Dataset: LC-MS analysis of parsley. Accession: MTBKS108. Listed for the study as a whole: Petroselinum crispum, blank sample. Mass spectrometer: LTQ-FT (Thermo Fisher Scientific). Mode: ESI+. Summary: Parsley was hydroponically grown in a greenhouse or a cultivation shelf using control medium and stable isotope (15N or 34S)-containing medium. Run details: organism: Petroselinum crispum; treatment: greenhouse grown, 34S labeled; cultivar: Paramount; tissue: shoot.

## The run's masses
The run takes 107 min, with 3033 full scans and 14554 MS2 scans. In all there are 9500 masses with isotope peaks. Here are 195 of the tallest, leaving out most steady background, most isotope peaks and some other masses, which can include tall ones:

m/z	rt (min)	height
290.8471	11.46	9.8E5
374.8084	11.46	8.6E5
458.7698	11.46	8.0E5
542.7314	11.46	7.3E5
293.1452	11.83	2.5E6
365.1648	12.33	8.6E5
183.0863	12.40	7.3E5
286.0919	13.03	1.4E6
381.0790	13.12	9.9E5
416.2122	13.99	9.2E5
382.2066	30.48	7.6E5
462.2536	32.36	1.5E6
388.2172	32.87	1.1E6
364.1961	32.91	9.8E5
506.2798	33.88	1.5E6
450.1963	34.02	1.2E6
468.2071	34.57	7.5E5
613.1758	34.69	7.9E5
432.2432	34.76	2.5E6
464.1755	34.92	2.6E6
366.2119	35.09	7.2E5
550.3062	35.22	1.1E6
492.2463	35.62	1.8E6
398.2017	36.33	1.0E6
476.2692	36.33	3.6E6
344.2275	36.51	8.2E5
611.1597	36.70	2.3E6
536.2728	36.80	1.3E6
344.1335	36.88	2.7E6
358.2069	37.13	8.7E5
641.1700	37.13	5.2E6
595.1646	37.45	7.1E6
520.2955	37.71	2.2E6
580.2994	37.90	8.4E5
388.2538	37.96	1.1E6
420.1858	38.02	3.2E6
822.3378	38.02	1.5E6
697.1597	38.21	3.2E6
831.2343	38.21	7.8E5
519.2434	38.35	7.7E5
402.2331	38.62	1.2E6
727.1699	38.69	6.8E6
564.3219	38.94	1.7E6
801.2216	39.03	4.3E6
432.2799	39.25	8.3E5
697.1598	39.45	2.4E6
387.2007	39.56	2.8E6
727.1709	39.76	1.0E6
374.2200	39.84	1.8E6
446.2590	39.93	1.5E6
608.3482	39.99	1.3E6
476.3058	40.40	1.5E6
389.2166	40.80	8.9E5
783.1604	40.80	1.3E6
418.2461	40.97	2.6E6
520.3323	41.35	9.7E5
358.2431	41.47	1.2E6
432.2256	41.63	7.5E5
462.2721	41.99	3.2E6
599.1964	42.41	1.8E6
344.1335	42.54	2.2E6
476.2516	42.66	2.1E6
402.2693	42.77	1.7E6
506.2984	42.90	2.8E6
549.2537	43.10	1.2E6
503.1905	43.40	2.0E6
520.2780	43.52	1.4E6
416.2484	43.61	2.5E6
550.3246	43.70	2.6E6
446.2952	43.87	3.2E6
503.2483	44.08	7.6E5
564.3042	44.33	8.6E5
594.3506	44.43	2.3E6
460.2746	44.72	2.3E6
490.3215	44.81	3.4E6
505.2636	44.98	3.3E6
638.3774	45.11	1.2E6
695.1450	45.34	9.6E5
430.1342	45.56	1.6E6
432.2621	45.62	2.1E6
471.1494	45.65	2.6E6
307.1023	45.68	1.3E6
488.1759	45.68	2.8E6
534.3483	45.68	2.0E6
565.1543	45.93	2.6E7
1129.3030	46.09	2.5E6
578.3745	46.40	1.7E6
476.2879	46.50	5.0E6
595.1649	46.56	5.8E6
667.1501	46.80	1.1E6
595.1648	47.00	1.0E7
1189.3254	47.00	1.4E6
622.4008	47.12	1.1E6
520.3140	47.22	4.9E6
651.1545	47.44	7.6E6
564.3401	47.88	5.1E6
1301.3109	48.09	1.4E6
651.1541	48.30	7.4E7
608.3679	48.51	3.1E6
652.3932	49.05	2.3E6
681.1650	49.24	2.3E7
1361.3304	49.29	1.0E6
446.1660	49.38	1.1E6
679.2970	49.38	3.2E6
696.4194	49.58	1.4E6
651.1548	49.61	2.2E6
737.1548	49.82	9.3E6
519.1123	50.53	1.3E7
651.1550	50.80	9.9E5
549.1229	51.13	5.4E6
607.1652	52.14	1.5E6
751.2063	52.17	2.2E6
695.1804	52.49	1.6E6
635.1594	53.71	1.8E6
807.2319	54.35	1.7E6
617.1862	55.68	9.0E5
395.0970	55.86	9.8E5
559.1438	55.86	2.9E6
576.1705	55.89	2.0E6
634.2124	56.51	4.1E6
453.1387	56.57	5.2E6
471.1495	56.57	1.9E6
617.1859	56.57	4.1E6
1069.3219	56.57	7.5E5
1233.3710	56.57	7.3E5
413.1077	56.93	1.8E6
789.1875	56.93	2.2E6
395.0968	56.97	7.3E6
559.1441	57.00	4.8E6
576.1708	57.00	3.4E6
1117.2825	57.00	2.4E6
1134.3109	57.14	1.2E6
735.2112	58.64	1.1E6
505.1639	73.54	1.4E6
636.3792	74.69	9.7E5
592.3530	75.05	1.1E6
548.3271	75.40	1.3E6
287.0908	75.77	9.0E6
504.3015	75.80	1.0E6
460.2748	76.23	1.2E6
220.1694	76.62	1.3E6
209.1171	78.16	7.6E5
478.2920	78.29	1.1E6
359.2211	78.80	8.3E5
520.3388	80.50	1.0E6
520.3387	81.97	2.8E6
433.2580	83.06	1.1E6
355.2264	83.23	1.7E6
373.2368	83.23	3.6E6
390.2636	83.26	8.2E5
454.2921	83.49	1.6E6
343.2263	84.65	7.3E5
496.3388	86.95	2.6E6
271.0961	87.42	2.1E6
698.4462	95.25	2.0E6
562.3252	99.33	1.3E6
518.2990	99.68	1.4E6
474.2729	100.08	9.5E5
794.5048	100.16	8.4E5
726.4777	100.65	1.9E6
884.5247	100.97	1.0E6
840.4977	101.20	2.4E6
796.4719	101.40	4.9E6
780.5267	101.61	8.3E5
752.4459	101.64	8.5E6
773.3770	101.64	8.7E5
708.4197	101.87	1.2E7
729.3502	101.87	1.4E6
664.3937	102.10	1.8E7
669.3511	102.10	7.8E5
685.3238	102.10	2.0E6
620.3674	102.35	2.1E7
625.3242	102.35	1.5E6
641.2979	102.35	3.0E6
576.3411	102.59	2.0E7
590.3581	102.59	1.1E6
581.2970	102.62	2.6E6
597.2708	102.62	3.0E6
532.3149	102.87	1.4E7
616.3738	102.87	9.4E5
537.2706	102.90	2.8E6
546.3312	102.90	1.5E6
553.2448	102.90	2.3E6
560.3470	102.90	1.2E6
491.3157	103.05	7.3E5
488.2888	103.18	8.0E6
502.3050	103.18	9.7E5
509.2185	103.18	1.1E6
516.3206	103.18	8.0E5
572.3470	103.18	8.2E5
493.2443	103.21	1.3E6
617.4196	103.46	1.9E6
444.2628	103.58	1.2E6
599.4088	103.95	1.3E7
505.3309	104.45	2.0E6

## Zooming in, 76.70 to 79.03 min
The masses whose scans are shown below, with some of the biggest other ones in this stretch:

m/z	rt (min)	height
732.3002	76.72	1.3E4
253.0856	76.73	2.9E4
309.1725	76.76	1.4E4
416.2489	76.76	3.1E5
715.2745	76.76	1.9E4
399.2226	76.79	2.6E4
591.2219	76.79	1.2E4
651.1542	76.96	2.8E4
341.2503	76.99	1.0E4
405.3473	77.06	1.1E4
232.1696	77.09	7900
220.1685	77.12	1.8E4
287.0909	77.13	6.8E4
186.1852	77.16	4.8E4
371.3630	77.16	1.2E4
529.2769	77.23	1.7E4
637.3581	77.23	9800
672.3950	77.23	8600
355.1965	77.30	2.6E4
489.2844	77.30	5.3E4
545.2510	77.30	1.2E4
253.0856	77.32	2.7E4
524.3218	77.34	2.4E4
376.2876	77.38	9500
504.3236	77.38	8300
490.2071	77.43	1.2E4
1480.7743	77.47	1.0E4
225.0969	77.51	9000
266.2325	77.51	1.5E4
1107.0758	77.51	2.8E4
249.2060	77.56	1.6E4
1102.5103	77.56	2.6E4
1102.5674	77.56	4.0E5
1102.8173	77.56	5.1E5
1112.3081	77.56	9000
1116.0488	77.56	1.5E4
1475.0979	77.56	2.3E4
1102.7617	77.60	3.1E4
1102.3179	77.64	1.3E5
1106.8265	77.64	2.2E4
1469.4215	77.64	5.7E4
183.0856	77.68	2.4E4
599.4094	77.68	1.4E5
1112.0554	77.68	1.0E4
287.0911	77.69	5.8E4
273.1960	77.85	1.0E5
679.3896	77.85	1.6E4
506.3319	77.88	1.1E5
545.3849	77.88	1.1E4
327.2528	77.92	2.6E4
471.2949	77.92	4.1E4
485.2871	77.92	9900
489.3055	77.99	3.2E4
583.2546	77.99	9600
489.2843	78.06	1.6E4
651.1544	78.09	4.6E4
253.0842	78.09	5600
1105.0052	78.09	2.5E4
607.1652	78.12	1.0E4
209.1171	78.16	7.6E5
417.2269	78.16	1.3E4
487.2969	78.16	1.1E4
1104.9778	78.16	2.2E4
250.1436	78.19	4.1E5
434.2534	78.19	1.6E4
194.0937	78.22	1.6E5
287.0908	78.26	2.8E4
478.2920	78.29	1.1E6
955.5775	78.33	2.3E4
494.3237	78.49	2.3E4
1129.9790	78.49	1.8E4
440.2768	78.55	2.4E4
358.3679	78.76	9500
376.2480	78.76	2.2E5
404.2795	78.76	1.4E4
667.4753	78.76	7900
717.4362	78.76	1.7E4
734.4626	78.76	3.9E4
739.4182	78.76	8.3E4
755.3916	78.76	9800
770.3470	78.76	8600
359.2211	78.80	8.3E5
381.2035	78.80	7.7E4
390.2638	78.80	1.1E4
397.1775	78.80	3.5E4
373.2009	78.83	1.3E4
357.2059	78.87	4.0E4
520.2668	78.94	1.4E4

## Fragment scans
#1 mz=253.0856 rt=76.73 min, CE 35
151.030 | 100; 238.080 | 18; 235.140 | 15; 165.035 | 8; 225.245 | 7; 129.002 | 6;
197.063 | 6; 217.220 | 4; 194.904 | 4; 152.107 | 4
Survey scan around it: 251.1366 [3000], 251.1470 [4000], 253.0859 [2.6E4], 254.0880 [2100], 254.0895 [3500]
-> Best ion formula, uncertain: C16H13O3+. A better scan would help confirm this. Some main peaks are unassigned, so the spectrum may be mixed.

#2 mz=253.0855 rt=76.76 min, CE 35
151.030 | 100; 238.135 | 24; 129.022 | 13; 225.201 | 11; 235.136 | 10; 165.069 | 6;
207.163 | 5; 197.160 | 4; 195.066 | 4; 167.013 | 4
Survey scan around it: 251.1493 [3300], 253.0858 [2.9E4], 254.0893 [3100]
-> Best ion formula, uncertain: C16H13O3+. A better scan would help confirm this. Some main peaks are unassigned, so the spectrum may be mixed.

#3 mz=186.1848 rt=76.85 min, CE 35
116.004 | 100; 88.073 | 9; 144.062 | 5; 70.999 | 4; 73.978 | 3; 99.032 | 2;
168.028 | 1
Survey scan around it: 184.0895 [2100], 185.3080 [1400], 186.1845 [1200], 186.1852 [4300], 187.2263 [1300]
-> Ion formula C11H24NO+; adduct and structure open. A better scan would help confirm this. Some main peaks are unassigned, so the spectrum may be mixed.

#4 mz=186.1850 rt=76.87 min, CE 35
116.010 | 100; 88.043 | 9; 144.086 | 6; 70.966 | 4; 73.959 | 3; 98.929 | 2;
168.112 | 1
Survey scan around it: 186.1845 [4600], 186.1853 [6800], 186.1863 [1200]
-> Ion formula C11H24NO+; adduct and structure open. A better scan would help confirm this. Some main peaks are unassigned, so the spectrum may be mixed.

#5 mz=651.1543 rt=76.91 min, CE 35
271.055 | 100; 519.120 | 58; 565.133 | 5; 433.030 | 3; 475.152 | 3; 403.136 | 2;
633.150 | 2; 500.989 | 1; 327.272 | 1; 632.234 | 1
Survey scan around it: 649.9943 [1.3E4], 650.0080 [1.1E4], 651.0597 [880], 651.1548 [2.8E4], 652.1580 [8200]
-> Best ion formula, uncertain: C29H31O17+.
Structure candidates for C29H30O17 [M+H]+, most likely first:
Malonylapiin, O=C(O)CC(=O)OCC1OC(Oc2cc(O)c3c(=O)cc(-c4ccc(O)cc4)oc3c2)C(OC2OCC(O)(CO)C2O)C(O)C1O 0.21
something else 0.79

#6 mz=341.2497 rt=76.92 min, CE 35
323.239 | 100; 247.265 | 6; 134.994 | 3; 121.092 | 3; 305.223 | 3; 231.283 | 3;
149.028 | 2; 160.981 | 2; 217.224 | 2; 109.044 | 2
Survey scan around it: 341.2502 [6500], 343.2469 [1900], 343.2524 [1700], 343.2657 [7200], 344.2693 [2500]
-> Best ion formula, uncertain: C20H37O2S+. A better scan would help confirm this.

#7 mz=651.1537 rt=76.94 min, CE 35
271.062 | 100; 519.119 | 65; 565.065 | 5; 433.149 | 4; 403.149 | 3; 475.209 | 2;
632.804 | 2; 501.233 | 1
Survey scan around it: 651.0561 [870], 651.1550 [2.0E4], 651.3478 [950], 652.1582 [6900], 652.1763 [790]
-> Ion formula C29H31O17+; adduct and structure open. A better scan would help confirm this.

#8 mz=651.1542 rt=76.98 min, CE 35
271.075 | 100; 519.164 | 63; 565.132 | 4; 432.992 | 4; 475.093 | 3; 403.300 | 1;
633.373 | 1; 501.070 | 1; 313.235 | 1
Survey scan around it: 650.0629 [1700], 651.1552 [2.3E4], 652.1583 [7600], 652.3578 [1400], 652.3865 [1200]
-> Ion formula C29H31O17+; adduct and structure open. A better scan would help confirm this.
Annotated peaks:
271.075 C19H11O2+

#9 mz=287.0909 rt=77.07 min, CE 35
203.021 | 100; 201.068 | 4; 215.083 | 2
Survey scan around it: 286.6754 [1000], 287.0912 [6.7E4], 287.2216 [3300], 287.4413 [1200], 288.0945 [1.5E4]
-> Ion formula C16H15O5+; adduct and structure open. A better scan would help confirm this. Some main peaks are unassigned, so the spectrum may be mixed.

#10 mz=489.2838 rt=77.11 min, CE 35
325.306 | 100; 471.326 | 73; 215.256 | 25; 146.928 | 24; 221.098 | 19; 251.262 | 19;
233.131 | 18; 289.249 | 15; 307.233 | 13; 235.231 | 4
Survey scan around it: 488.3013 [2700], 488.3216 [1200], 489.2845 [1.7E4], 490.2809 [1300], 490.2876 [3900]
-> Best ion formula, uncertain: C28H41O7+. A better scan would help confirm this. Some main peaks are unassigned, so the spectrum may be mixed.

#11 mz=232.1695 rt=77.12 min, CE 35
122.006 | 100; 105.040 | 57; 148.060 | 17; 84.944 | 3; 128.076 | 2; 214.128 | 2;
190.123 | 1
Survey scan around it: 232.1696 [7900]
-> Best ion formula, uncertain: C15H22NO+. Some main peaks are unassigned, so the spectrum may be mixed.

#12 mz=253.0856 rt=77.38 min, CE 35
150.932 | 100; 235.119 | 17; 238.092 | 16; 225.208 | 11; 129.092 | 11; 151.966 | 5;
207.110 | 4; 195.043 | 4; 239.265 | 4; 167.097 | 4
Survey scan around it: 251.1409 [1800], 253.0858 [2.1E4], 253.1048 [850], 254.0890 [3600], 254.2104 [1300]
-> Best ion formula, uncertain: C16H13O3+. A better scan would help confirm this. Some main peaks are unassigned, so the spectrum may be mixed.

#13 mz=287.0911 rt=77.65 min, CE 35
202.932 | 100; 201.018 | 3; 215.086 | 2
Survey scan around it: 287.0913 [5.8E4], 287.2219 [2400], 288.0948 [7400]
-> Ion formula C16H15O5+; adduct and structure open. A better scan would help confirm this. Some main peaks are unassigned, so the spectrum may be mixed.

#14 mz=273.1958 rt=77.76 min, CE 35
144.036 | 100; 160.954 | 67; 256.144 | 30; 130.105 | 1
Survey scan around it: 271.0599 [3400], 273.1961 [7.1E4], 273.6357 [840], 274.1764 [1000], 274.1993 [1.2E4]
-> Ion formula C17H25N2O+; adduct and structure open. A better scan would help confirm this. Some main peaks are unassigned, so the spectrum may be mixed.

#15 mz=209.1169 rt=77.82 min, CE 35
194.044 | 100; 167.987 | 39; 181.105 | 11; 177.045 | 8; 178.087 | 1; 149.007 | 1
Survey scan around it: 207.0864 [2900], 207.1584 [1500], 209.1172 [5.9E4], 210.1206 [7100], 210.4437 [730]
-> Ion formula C12H17O3+; adduct and structure open. A better scan would help confirm this. Some main peaks are unassigned, so the spectrum may be mixed.

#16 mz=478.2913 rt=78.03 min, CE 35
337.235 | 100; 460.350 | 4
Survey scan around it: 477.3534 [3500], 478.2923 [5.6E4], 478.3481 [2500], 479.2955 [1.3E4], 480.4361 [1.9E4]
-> Ion formula C23H45NO7P+; adduct and structure open. A better scan would help confirm this.

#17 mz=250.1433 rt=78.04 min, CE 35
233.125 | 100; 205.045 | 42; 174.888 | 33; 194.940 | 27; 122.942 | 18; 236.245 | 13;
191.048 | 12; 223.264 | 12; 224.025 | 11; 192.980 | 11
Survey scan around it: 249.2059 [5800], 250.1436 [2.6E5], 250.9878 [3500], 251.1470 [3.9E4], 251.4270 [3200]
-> Ion formula C14H20NO3+; adduct and structure open. This ion alone may not settle the call. Some main peaks are unassigned, so the spectrum may be mixed.

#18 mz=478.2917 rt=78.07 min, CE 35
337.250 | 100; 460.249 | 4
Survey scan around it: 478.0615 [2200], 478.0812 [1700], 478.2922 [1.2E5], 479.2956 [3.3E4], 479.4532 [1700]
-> Best ion formula, uncertain: C23H45NO7P+. A better scan would help confirm this.
Annotated peaks:
337.250 C17H38O4P+

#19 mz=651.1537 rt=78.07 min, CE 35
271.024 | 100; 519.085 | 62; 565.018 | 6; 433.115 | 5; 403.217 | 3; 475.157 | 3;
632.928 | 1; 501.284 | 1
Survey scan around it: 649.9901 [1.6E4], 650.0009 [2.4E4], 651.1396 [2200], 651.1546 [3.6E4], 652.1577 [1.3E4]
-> Tentative formulas, best first: C33H33O10P2+, score 0.36. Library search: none.

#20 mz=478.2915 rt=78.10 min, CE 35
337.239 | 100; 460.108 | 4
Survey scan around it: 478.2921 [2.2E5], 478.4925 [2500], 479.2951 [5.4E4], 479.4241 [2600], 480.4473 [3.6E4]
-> Best ion formula, uncertain: C23H45NO7P+. A better scan would help confirm this.

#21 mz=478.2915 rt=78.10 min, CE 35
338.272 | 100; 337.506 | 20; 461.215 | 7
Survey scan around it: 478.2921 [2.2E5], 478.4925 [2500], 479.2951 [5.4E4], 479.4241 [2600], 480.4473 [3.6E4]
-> Ion formula C23H45NO7P+; adduct and structure open. Class: Glycerophospholipids. A better scan would help confirm this.

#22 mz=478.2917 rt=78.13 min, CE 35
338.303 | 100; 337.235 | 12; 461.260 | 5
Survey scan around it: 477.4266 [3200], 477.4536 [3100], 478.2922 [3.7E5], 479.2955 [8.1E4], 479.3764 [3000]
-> Best ion formula, uncertain: C23H45NO7P+. A better scan would help confirm this.

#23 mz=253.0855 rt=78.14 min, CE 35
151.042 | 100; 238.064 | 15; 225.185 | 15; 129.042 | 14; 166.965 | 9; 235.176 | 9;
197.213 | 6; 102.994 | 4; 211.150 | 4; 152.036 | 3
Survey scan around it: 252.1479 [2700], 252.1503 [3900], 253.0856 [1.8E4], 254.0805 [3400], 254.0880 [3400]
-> Best ion formula, uncertain: C16H13O3+. Some main peaks are unassigned, so the spectrum may be mixed.

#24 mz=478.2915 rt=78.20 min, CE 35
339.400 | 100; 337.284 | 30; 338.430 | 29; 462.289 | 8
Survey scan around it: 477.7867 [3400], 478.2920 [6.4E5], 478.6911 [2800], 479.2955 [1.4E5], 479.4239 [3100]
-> Ion formula C23H45NO7P+; adduct and structure open. A better scan would help confirm this. Some main peaks are unassigned, so the spectrum may be mixed.

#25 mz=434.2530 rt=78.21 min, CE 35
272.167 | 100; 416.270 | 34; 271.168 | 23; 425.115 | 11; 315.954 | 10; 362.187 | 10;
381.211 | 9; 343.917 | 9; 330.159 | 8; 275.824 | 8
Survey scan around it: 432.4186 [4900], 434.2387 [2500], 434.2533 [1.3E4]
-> Best ion formula, uncertain: C24H36NO6+. This ion alone may not settle the call.

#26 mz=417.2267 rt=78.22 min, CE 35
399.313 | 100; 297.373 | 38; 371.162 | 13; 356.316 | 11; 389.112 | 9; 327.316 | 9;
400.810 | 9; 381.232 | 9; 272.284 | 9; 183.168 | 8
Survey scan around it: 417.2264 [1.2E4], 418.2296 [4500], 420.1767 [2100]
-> Best ion formula, uncertain: C24H33O6+. This ion alone may not settle the call. Some main peaks are unassigned, so the spectrum may be mixed.

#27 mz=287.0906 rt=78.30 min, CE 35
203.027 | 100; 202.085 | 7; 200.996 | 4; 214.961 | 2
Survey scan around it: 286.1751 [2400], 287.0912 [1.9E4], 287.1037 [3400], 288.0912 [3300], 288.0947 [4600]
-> Ion formula C16H15O5+; adduct and structure open. A better scan would help confirm this. Some main peaks are unassigned, so the spectrum may be mixed.

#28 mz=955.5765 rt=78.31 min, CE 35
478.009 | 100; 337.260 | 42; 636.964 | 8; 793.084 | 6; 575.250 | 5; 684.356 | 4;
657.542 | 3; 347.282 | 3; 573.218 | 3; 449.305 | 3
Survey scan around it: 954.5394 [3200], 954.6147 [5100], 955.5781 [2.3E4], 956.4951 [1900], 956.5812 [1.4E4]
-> Best ion formula, uncertain: C46H89N2O14P2+. This ion alone may not settle the call.

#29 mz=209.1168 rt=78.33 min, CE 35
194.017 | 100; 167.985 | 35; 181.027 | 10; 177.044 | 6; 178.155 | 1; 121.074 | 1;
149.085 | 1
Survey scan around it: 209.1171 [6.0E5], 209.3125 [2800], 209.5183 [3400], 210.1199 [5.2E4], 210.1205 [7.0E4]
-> Ion formula C12H17O3+; adduct and structure open. A better scan would help confirm this. Some main peaks are unassigned, so the spectrum may be mixed.

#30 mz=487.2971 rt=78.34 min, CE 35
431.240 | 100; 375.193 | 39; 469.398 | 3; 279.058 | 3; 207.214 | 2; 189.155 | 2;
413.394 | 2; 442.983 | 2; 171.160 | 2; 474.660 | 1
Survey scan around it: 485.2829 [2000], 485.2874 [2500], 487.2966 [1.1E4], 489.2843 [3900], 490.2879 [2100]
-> Best ion formula, uncertain: C29H44O4P+. Some main peaks are unassigned, so the spectrum may be mixed.

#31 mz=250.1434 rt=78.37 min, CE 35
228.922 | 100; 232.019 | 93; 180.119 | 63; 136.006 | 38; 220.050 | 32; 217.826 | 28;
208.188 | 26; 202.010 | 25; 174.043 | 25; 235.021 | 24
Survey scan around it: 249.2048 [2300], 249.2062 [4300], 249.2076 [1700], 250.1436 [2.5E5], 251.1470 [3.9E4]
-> Best ion formula, uncertain: C14H20NO3+. A better scan would help confirm this. Some main peaks are unassigned, so the spectrum may be mixed.

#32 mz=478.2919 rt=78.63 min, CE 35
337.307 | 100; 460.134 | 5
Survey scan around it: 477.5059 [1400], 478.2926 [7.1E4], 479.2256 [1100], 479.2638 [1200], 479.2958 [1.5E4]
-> Ion formula C23H45NO7P+; adduct and structure open. A better scan would help confirm this.

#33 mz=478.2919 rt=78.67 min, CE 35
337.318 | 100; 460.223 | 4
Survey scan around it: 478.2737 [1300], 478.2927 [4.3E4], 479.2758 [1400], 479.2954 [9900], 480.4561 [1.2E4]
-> Ion formula C23H45NO7P+; adduct and structure open. A better scan would help confirm this.

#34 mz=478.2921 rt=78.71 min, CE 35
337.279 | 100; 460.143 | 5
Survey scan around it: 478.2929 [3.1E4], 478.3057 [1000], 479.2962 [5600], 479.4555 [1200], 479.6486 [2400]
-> Ion formula C23H45NO7P+; adduct and structure open. A better scan would help confirm this.

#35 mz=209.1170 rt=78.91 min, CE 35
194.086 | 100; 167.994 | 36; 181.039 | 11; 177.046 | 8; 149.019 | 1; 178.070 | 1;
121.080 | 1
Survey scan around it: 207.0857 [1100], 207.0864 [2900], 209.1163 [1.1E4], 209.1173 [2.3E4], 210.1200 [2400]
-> Best ion formula, uncertain: C12H17O3+. Some main peaks are unassigned, so the spectrum may be mixed.

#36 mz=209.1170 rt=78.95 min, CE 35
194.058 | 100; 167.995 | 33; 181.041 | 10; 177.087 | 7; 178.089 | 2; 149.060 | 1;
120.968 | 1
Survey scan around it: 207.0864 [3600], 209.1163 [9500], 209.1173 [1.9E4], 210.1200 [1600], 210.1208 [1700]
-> Ion formula C12H17O3+; adduct and structure open. A better scan would help confirm this. Some main peaks are unassigned, so the spectrum may be mixed.

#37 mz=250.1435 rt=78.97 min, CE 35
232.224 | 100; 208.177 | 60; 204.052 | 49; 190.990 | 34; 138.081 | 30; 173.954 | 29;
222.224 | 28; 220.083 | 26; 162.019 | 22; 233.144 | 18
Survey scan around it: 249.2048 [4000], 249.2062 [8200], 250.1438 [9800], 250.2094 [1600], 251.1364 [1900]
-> Best ion formula, uncertain: C14H20NO3+. This ion alone may not settle the call. Some main peaks are unassigned, so the spectrum may be mixed.

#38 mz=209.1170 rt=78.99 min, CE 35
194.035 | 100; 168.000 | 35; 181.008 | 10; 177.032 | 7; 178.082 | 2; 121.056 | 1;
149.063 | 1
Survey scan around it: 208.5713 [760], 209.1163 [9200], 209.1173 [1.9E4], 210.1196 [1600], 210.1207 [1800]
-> Ion formula C12H17O3+; adduct and structure open. A better scan would help confirm this. Some main peaks are unassigned, so the spectrum may be mixed.

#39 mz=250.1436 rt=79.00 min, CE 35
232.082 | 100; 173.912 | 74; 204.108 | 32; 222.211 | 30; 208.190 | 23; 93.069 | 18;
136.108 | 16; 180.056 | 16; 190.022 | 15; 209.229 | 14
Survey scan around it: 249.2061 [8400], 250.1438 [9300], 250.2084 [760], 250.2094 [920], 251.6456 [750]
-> Best ion formula, uncertain: C14H20NO3+. This ion alone may not settle the call. Some main peaks are unassigned, so the spectrum may be mixed.

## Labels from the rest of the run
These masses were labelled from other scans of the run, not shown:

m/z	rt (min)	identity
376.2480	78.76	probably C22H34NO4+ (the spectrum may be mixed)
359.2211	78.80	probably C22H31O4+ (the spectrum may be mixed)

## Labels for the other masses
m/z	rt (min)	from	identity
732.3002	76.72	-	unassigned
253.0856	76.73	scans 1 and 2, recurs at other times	tentatively C16H13O3+ (the spectrum may be mixed) (perhaps background, or a peak's tail)
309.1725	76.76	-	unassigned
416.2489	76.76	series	probably a PEG-type polymer or detergent, one of a series with steps of C2H4O
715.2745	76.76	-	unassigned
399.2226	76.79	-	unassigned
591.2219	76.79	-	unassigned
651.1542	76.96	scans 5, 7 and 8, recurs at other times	tentatively C29H31O17+ (perhaps background, or a peak's tail)
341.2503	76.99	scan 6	tentatively C20H37O2S+
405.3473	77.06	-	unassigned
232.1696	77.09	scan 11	tentatively C15H22NO+ (the spectrum may be mixed)
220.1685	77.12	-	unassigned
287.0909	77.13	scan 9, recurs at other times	probably C16H15O5+ (the spectrum may be mixed) (perhaps background, or a peak's tail)
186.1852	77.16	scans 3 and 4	probably C11H24NO+ (the spectrum may be mixed)
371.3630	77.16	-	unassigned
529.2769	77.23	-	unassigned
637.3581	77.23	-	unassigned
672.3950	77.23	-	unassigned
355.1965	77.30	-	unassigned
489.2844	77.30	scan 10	tentatively C28H41O7+ (the spectrum may be mixed)
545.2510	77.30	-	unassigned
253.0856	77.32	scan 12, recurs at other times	tentatively C16H13O3+ (the spectrum may be mixed) (perhaps background, or a peak's tail)
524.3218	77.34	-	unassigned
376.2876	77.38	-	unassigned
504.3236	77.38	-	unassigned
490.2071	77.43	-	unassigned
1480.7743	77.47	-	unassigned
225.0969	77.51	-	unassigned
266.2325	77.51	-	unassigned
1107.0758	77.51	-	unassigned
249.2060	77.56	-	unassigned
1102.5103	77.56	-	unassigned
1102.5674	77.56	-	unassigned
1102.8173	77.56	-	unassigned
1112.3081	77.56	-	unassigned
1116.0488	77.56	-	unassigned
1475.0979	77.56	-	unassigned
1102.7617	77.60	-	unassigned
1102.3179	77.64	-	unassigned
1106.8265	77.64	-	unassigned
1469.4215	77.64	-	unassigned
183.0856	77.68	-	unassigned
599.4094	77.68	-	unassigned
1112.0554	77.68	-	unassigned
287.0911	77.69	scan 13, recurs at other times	probably C16H15O5+ (the spectrum may be mixed) (perhaps background, or a peak's tail)
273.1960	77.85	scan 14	probably C17H25N2O+ (the spectrum may be mixed)
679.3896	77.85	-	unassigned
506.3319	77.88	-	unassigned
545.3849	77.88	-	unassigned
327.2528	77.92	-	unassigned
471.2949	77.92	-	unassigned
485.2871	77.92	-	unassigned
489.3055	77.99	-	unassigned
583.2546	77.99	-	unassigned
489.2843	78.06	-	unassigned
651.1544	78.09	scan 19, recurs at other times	unassigned (perhaps background, or a peak's tail)
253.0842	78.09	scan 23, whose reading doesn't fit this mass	unassigned
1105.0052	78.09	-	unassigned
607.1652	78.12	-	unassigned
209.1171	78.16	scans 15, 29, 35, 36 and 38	probably C12H17O3+ (the spectrum may be mixed)
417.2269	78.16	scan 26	tentatively C24H33O6+ (the spectrum may be mixed)
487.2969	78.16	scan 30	tentatively C29H44O4P+ (the spectrum may be mixed)
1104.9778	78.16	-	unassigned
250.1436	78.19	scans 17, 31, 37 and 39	probably C14H20NO3+ (the spectrum may be mixed)
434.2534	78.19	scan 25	tentatively C24H36NO6+
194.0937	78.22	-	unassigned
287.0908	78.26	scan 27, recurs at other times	probably C16H15O5+ (the spectrum may be mixed) (perhaps background, or a peak's tail)
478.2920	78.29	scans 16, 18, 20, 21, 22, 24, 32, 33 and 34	probably C23H45NO7P+
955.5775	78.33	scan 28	tentatively C46H89N2O14P2+
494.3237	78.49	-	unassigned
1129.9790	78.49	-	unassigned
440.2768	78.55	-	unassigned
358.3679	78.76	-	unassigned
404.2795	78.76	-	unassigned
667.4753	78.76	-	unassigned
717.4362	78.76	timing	probably [2M+H]+ of the molecule that gives 359.2211 (C22H30O4)
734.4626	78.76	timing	probably [2M+NH4]+ of the molecule that gives 359.2211 (C22H30O4)
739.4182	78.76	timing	probably [2M+Na]+ of the molecule that gives 359.2211 (C22H30O4)
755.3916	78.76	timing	probably [2M+K]+ of the molecule that gives 359.2211 (C22H30O4)
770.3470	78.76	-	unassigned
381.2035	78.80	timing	probably [M+Na]+ of the molecule that gives 359.2211 (C22H30O4)
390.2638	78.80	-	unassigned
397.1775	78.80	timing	probably [M+K]+ of the molecule that gives 359.2211 (C22H30O4)
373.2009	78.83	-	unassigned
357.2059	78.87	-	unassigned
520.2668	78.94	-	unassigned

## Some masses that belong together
- At 78.80 min, 7 masses probably come from one molecule, C22H30O4: 359.2211 [M+H]+, 381.2035 [M+Na]+, 397.1775 [M+K]+, 717.4362 [2M+H]+, 739.4182 [2M+Na]+, 734.4626 [2M+NH4]+ and 755.3916 [2M+K]+.